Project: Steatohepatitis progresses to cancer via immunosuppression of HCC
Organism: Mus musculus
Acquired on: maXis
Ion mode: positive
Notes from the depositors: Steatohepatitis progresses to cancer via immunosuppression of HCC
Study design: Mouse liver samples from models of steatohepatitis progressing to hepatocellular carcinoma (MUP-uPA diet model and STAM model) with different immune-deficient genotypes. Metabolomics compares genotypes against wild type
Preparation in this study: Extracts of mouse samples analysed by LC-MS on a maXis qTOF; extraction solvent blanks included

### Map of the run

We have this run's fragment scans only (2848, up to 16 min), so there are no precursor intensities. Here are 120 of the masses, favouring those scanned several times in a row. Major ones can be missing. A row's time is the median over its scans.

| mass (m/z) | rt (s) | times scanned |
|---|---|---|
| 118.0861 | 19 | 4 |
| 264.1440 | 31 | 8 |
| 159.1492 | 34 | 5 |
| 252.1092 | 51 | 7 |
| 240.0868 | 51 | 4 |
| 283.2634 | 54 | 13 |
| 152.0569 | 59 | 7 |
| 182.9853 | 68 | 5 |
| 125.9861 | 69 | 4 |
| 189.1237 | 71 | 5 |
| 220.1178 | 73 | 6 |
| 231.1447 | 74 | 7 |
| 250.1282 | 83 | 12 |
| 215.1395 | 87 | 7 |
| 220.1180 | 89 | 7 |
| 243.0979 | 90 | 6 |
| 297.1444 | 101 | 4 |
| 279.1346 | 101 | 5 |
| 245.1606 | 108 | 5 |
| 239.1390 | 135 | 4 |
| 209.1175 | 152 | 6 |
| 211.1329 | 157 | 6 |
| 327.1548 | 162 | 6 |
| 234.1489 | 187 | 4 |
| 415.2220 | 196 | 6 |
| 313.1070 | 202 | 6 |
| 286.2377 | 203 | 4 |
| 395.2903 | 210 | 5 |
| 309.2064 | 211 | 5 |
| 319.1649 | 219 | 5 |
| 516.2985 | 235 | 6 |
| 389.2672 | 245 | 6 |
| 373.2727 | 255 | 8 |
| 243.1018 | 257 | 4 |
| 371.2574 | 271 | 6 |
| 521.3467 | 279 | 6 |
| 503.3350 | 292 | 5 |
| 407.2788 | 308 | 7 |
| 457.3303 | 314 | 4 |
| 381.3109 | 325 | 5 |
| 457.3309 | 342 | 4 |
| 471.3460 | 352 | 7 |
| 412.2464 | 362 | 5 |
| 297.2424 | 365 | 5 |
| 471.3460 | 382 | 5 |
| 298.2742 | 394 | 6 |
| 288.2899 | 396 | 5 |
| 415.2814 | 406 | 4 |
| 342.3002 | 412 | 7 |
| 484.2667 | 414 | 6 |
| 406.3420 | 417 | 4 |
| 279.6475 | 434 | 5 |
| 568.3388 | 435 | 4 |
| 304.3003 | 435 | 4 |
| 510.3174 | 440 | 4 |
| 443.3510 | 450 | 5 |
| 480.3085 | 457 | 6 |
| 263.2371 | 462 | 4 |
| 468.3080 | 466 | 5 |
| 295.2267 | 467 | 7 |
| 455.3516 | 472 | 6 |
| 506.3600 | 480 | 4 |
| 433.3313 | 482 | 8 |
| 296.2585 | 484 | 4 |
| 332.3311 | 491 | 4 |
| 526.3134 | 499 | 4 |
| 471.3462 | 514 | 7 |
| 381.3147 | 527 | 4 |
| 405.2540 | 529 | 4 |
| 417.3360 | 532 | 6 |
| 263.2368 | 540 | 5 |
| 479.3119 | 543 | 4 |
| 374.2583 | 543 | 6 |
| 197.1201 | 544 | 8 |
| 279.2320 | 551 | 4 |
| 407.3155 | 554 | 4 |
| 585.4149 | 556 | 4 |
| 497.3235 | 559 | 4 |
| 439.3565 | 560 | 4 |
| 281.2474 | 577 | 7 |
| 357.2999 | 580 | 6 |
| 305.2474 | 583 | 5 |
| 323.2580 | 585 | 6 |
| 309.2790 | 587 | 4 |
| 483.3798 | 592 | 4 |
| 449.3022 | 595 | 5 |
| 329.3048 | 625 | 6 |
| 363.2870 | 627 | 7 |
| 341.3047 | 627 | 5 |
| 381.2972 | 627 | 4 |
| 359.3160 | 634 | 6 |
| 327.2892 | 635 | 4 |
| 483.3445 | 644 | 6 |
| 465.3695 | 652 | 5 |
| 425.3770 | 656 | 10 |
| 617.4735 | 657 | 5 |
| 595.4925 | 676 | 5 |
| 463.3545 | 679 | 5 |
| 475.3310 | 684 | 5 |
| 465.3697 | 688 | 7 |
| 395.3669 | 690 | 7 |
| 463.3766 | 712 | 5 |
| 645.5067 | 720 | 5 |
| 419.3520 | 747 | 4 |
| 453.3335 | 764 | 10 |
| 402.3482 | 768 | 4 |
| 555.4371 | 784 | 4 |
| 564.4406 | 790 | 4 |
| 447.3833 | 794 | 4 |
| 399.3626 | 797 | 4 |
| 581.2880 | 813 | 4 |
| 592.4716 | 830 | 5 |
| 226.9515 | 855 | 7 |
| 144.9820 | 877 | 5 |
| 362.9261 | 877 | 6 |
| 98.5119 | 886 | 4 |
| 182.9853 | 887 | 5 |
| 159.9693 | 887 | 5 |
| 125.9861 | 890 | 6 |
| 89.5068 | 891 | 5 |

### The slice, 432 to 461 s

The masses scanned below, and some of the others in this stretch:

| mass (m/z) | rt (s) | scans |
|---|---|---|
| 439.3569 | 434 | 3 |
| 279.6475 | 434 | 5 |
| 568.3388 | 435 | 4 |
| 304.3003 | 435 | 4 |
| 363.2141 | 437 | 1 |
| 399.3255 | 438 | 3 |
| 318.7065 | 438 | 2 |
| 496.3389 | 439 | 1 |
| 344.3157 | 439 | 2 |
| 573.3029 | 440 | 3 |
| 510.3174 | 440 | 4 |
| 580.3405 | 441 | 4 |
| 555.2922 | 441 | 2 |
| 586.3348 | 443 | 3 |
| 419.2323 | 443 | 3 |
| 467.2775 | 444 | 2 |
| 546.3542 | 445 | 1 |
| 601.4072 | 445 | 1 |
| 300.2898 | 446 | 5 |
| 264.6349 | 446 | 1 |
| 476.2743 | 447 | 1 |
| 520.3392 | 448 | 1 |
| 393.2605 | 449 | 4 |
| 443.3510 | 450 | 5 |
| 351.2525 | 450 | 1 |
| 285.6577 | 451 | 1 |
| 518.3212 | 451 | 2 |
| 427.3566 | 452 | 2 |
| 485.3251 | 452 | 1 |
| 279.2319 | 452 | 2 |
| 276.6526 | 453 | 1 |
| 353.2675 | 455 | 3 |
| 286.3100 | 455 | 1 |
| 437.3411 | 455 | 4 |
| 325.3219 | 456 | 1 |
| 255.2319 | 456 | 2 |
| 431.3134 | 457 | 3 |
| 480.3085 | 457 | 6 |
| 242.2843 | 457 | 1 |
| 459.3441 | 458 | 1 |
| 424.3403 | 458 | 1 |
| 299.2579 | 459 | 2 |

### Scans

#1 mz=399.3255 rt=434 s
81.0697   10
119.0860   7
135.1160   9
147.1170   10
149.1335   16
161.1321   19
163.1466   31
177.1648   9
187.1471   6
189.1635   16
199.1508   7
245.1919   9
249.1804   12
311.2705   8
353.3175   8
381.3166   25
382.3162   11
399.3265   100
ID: The ion is C27H43O2+.

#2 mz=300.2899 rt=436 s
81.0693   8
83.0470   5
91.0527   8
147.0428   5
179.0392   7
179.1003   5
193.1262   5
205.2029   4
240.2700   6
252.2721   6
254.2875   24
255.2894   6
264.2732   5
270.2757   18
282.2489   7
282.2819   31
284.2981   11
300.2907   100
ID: The ion is C18H38NO2+.

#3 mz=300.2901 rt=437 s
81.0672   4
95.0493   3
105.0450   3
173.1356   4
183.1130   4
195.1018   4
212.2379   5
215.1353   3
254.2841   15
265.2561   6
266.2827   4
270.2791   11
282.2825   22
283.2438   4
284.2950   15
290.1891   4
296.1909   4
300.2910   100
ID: The ion is C18H38NO2+.

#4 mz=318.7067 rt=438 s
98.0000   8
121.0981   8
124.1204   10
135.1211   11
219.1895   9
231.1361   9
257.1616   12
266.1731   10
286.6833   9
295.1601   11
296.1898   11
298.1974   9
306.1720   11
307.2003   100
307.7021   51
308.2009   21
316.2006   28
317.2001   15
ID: No confident formula. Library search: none.

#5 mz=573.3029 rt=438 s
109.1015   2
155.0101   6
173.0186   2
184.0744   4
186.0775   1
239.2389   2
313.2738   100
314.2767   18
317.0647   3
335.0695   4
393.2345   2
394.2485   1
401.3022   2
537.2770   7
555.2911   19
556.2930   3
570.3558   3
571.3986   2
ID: Tentatively the lipid LPI 16:0 (C25H49O12P, [M+H]+). A better scan would help confirm this.
Peaks: 155.0101 = C3H8O5P+; 313.2738 = C19H37O3+; 555.2911 = C25H48O11P+ loss of H2O

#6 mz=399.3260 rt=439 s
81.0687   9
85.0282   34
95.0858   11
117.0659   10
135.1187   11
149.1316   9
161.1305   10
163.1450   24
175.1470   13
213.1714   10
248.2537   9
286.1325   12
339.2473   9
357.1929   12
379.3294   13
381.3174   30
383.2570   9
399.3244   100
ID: Small ions: 149.1316 C11H17+, 117.0659 C4H9N2O2+, 95.0858 C7H11+, 85.0282 C4H5O2+. No confident formula. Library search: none.

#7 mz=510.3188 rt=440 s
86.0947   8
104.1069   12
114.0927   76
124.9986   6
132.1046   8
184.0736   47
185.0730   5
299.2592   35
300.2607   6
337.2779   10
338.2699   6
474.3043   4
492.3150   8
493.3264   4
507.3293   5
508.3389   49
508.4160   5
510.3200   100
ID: Ion C24H49NO8P+, likely [M+H]+ of C24H48NO8P; structure open.

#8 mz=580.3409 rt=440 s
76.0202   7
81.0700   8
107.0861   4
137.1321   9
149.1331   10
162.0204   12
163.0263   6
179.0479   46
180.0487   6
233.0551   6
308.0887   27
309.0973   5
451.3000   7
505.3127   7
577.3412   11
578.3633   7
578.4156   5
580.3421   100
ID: Best ion formula, uncertain: C30H50N3O6S+.
Peaks: 81.0700 = C6H9+; 107.0861 = C8H11+; 137.1321 = C10H17+; 149.1331 = C11H17+; 179.0479 = C5H11N2O3S+; 233.0551 = C11H9N2O4+; 308.0887 = C13H14N3O6+; 451.3000 = C25H43N2O3S+; 505.3127 = C27H43N3O6+•; 580.3421 = precursor

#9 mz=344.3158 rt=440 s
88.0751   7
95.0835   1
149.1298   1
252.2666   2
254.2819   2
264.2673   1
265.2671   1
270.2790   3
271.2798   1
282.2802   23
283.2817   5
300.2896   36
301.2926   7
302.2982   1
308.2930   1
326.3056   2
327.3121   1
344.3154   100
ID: Ion C20H42NO3+, likely [M+H]+ of C20H41NO3; structure open.
Possible structures for C20H41NO3 [M+H]+ (probability): 0.10 4-(hydroxymethyl)-2-methyl-6-tetradecyl-1,3-oxazinan-5-ol, CCCCCCCCCCCCCCC1OC(C)NC(CO)C1O; 0.90 none of these
Peaks: 88.0751 = C4H10NO+; 270.2790 = C17H36NO+ loss of C3H6O2; 282.2802 = C18H36NO+ loss of C2H6O2; 300.2896 = C18H38NO2+ loss of C2H4O; 326.3056 = C20H40NO2+ loss of H2O; 344.3154 = precursor

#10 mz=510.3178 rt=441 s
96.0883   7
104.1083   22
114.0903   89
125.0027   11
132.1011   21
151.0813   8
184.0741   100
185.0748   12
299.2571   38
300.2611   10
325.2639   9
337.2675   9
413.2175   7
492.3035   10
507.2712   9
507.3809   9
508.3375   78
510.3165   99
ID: Best ion formula, uncertain: C24H49NO8P+. Likely class: Glycerophospholipids.
Peaks: 114.0903 = C6H12NO+; 132.1011 = C6H14NO2+; 184.0741 = C5H15NO4P+; 299.2571 = C18H35O3+; 510.3165 = precursor

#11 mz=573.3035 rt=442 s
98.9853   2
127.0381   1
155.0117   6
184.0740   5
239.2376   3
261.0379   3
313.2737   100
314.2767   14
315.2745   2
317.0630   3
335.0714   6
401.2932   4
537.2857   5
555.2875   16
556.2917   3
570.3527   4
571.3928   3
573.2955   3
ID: Tentatively the lipid LPI 16:0 (C25H49O12P, [M+H]+). A better scan would help confirm this.
Peaks: 313.2737 = C19H37O3+

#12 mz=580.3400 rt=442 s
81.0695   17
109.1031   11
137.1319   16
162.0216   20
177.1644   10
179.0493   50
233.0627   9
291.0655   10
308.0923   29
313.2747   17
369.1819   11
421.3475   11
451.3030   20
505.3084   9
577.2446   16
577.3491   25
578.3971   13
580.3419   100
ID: Ion C30H50N3O6S+, likely [M+H]+ of C30H49N3O6S; structure open.
Possible structures for C30H49N3O6S [M+H]+ (probability): 0.38 CC(C)=CCCC(C)=CCCC(C)=CCCC(C)=CCNC(CCC(=O)NC(CS)C(=O)NCC(=O)O)C(=O)O; 0.25 CC(C)=CCCC(C)=CCCC(C)=CCCC(C)=CCSCC(NC(=O)CCC(N)C(=O)O)C(=O)NCC(=O)O; 0.37 none of these
Peaks: 81.0695 = C6H9+; 137.1319 = C10H17+; 162.0216 = C5H8NO3S+; 177.1644 = C13H21+; 233.0627 = C13H13O2S+; 313.2747 = C19H37O3+; 505.3084 = C28H45N2O4S+ loss of C2H5NO2; 580.3419 = precursor

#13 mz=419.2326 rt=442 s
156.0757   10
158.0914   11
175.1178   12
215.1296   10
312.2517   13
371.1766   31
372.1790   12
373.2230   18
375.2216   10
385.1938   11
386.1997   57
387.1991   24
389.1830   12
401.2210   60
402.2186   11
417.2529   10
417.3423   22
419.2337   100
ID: Best ion formula, uncertain: C26H31N2O3+.

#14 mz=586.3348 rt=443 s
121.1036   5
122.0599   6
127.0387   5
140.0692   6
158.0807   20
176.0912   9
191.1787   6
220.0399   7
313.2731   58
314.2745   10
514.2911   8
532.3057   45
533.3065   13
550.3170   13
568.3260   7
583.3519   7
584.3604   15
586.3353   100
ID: Ion C26H53NO11P+, likely [M+H]+ of C26H52NO11P; structure open.
Peaks: 122.0599 = C7H8NO+; 127.0387 = C6H7O3+; 158.0807 = C7H12NO3+; 176.0912 = C7H14NO4+; 191.1787 = C14H23+; 313.2731 = C19H37O3+; 514.2911 = C26H45NO7P+; 568.3260 = C26H51NO10P+ loss of H2O; 586.3353 = precursor

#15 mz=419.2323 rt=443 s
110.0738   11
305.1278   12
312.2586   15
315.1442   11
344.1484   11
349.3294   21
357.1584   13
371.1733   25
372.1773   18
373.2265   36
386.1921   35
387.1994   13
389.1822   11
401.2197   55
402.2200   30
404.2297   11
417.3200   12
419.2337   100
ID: Best ion formula, uncertain: C26H31N2O3+. A better scan would help confirm this.

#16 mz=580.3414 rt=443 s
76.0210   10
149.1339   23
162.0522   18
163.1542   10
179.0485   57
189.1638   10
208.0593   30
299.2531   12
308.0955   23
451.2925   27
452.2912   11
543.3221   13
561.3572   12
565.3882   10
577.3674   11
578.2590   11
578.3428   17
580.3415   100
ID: Best ion formula, uncertain: C30H50N3O6S+.
Possible structures for C30H49N3O6S [M+H]+ (probability): 0.29 CC(C)=CCCC(C)=CCCC(C)=CCCC(C)=CCSCC(NC(=O)CCC(N)C(=O)O)C(=O)NCC(=O)O; 0.09 CC(C)=CCCC(C)=CCCC(C)=CCCC(C)=CCNC(CCC(=O)NC(CS)C(=O)NCC(=O)O)C(=O)O; 0.62 none of these
Peaks: 76.0210 = C2H6NS+; 189.1638 = C14H21+; 208.0593 = C10H10NO4+; 308.0955 = C15H18NO4S+; 451.2925 = C25H41NO6+•; 452.2912 = C27H38N3O3+; 580.3415 = precursor

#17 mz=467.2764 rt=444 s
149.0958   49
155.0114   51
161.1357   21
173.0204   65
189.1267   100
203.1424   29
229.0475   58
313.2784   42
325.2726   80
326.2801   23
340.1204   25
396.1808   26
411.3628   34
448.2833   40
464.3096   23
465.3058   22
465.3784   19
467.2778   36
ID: Tentatively the lipid LPG 16:0 (C22H45O9P, [M+H-H2O]+).

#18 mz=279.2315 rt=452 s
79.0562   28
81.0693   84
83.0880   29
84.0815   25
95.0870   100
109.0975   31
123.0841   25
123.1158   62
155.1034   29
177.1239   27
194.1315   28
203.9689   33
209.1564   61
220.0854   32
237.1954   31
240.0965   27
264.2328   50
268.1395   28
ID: Small ions: 81.0693 C6H9+. No confident formula. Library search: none.

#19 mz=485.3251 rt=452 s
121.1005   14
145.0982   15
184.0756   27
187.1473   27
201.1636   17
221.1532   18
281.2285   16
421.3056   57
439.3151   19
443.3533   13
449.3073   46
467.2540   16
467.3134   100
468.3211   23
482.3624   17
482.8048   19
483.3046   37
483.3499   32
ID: Ion C30H45O5+, likely [M+H]+ of C30H44O5; structure open.

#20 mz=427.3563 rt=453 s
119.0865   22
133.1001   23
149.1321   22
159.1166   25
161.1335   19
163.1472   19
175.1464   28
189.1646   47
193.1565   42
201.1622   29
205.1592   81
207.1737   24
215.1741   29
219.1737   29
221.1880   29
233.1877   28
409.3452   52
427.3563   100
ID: The ion is C29H47O2+. A better scan would help confirm this.
Possible structures (probability): 0.12 C=C(C)C1CCC2(C)C1CCC1(C)C2CCC2C3(C)CCC(O)C(=C)C3C(O)CC21C as [M+H]+; 0.11 CC1CCC2CCC3(C)C(=CCC4C5(C)CC(O)C(O)C(C)(C)C5CCC43C)C2C1(C)O as [M+H-H2O]+; 0.04 (3beta,23E)-3-Hydroxy-27-norcycloart-23-en-25-one, CC(=O)C=CCC(C)C1CCC2(C)C3CCC4C(C)(C)C(O)CCC45CC35CCC12C as [M+H]+; 0.73 none of these
Peaks: 133.1001 = C10H13+; 149.1321 = C11H17+; 159.1166 = C12H15+; 163.1472 = C12H19+; 189.1646 = C14H21+; 205.1592 = C14H21O+; 207.1737 = C14H23O+; 219.1737 = C15H23O+; 409.3452 = C29H45O+ loss of H2O

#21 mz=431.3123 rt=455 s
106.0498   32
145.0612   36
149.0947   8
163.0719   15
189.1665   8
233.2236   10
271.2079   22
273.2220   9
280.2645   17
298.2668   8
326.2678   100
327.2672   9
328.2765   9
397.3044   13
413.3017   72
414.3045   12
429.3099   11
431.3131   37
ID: Best ion formula, uncertain: C22H43N2O6+.
Peaks: 106.0498 = C3H8NO3+; 145.0612 = C5H9N2O3+; 163.0719 = C5H11N2O4+; 273.2220 = C19H29O+; 280.2645 = C18H34NO+; 326.2678 = C19H36NO3+; 413.3017 = C22H41N2O5+ loss of H2O

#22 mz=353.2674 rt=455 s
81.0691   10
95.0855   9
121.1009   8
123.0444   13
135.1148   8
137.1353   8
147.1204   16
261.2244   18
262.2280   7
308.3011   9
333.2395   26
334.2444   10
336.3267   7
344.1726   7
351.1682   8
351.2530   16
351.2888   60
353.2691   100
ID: The ion is C21H37O4+. A better scan would help confirm this.

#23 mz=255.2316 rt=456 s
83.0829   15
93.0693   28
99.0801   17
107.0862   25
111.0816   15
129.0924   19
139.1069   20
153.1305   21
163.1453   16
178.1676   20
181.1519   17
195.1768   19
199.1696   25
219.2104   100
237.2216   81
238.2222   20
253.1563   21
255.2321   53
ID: The ion is C16H31O2+.

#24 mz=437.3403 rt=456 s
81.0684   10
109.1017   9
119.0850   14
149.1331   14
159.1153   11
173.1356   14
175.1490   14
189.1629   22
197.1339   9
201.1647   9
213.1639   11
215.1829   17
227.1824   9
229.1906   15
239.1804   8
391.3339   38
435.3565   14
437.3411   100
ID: The ion is C30H45O2+. A better scan would help confirm this.

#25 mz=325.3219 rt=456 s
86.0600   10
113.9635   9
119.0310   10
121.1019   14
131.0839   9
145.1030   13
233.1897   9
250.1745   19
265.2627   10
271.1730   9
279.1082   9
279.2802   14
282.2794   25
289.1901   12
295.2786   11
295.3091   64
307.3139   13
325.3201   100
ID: Best ion formula, uncertain: C20H41N2O+. A better scan would help confirm this.

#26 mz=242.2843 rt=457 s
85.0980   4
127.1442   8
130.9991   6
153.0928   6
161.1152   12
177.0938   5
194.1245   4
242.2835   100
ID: The ion is C16H36N+.

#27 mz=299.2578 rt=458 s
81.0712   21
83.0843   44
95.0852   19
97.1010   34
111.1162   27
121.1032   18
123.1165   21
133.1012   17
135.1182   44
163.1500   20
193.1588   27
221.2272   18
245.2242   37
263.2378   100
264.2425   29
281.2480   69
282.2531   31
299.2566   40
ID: The ion is C18H35O3+. A better scan would help confirm this.

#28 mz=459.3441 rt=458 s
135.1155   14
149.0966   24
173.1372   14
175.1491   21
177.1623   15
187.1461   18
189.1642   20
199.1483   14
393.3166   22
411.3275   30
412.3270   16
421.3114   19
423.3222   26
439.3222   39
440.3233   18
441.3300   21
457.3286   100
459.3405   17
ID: Best ion formula, uncertain: C27H48NaO4+.

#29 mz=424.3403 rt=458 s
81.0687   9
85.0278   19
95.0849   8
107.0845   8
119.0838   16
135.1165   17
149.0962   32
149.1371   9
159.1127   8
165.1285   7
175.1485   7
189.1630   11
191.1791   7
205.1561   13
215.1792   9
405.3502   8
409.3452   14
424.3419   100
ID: The ion is C25H46NO4+. A better scan would help confirm this.

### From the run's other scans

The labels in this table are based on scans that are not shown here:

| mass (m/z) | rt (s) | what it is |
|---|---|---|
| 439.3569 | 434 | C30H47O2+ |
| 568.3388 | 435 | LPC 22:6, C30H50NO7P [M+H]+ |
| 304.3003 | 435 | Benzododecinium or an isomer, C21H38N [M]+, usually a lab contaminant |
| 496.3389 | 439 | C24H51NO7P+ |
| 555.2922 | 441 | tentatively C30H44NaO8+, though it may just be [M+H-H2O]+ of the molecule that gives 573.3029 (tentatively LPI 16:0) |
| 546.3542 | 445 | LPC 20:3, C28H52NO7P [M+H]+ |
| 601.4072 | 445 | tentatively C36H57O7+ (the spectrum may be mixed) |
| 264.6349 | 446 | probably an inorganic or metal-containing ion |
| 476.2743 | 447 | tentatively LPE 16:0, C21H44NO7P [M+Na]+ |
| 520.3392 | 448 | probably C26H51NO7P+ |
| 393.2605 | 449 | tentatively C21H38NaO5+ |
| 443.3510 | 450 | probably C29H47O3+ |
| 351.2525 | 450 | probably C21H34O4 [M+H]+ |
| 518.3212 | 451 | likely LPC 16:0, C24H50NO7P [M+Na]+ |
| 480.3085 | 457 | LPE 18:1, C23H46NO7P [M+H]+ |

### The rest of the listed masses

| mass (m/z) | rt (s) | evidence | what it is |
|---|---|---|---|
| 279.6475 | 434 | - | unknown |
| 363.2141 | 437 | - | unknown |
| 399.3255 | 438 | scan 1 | probably C27H43O2+ |
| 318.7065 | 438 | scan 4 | unknown |
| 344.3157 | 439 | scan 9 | probably C20H41NO3 [M+H]+ |
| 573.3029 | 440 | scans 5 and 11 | tentatively LPI 16:0, C25H49O12P [M+H]+ |
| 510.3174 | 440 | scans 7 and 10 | probably C24H48NO8P [M+H]+ |
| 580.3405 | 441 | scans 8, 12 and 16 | probably C30H49N3O6S [M+H]+ |
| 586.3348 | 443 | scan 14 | probably C26H52NO11P [M+H]+ |
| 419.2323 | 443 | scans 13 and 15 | tentatively C26H31N2O3+ |
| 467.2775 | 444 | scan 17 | tentatively LPG 16:0, C22H45O9P [M+H-H2O]+ |
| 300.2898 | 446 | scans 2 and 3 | probably C18H38NO2+ |
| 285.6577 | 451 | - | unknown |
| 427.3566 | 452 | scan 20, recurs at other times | probably C29H47O2+ (perhaps background, or a peak's tail) |
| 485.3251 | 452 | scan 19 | probably C30H44O5 [M+H]+ |
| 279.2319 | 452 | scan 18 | unknown |
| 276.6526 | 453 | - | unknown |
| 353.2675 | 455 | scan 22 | probably C21H37O4+ |
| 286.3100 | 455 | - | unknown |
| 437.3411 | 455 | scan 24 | probably C30H45O2+ |
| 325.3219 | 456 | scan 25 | tentatively C20H41N2O+ |
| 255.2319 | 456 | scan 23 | probably C16H31O2+ |
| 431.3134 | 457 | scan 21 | tentatively C22H43N2O6+ |
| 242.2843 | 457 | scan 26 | probably C16H36N+ |
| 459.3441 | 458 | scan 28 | tentatively C27H48NaO4+ |
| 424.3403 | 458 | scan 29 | probably C25H46NO4+ |
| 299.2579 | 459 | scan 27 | probably C18H35O3+ |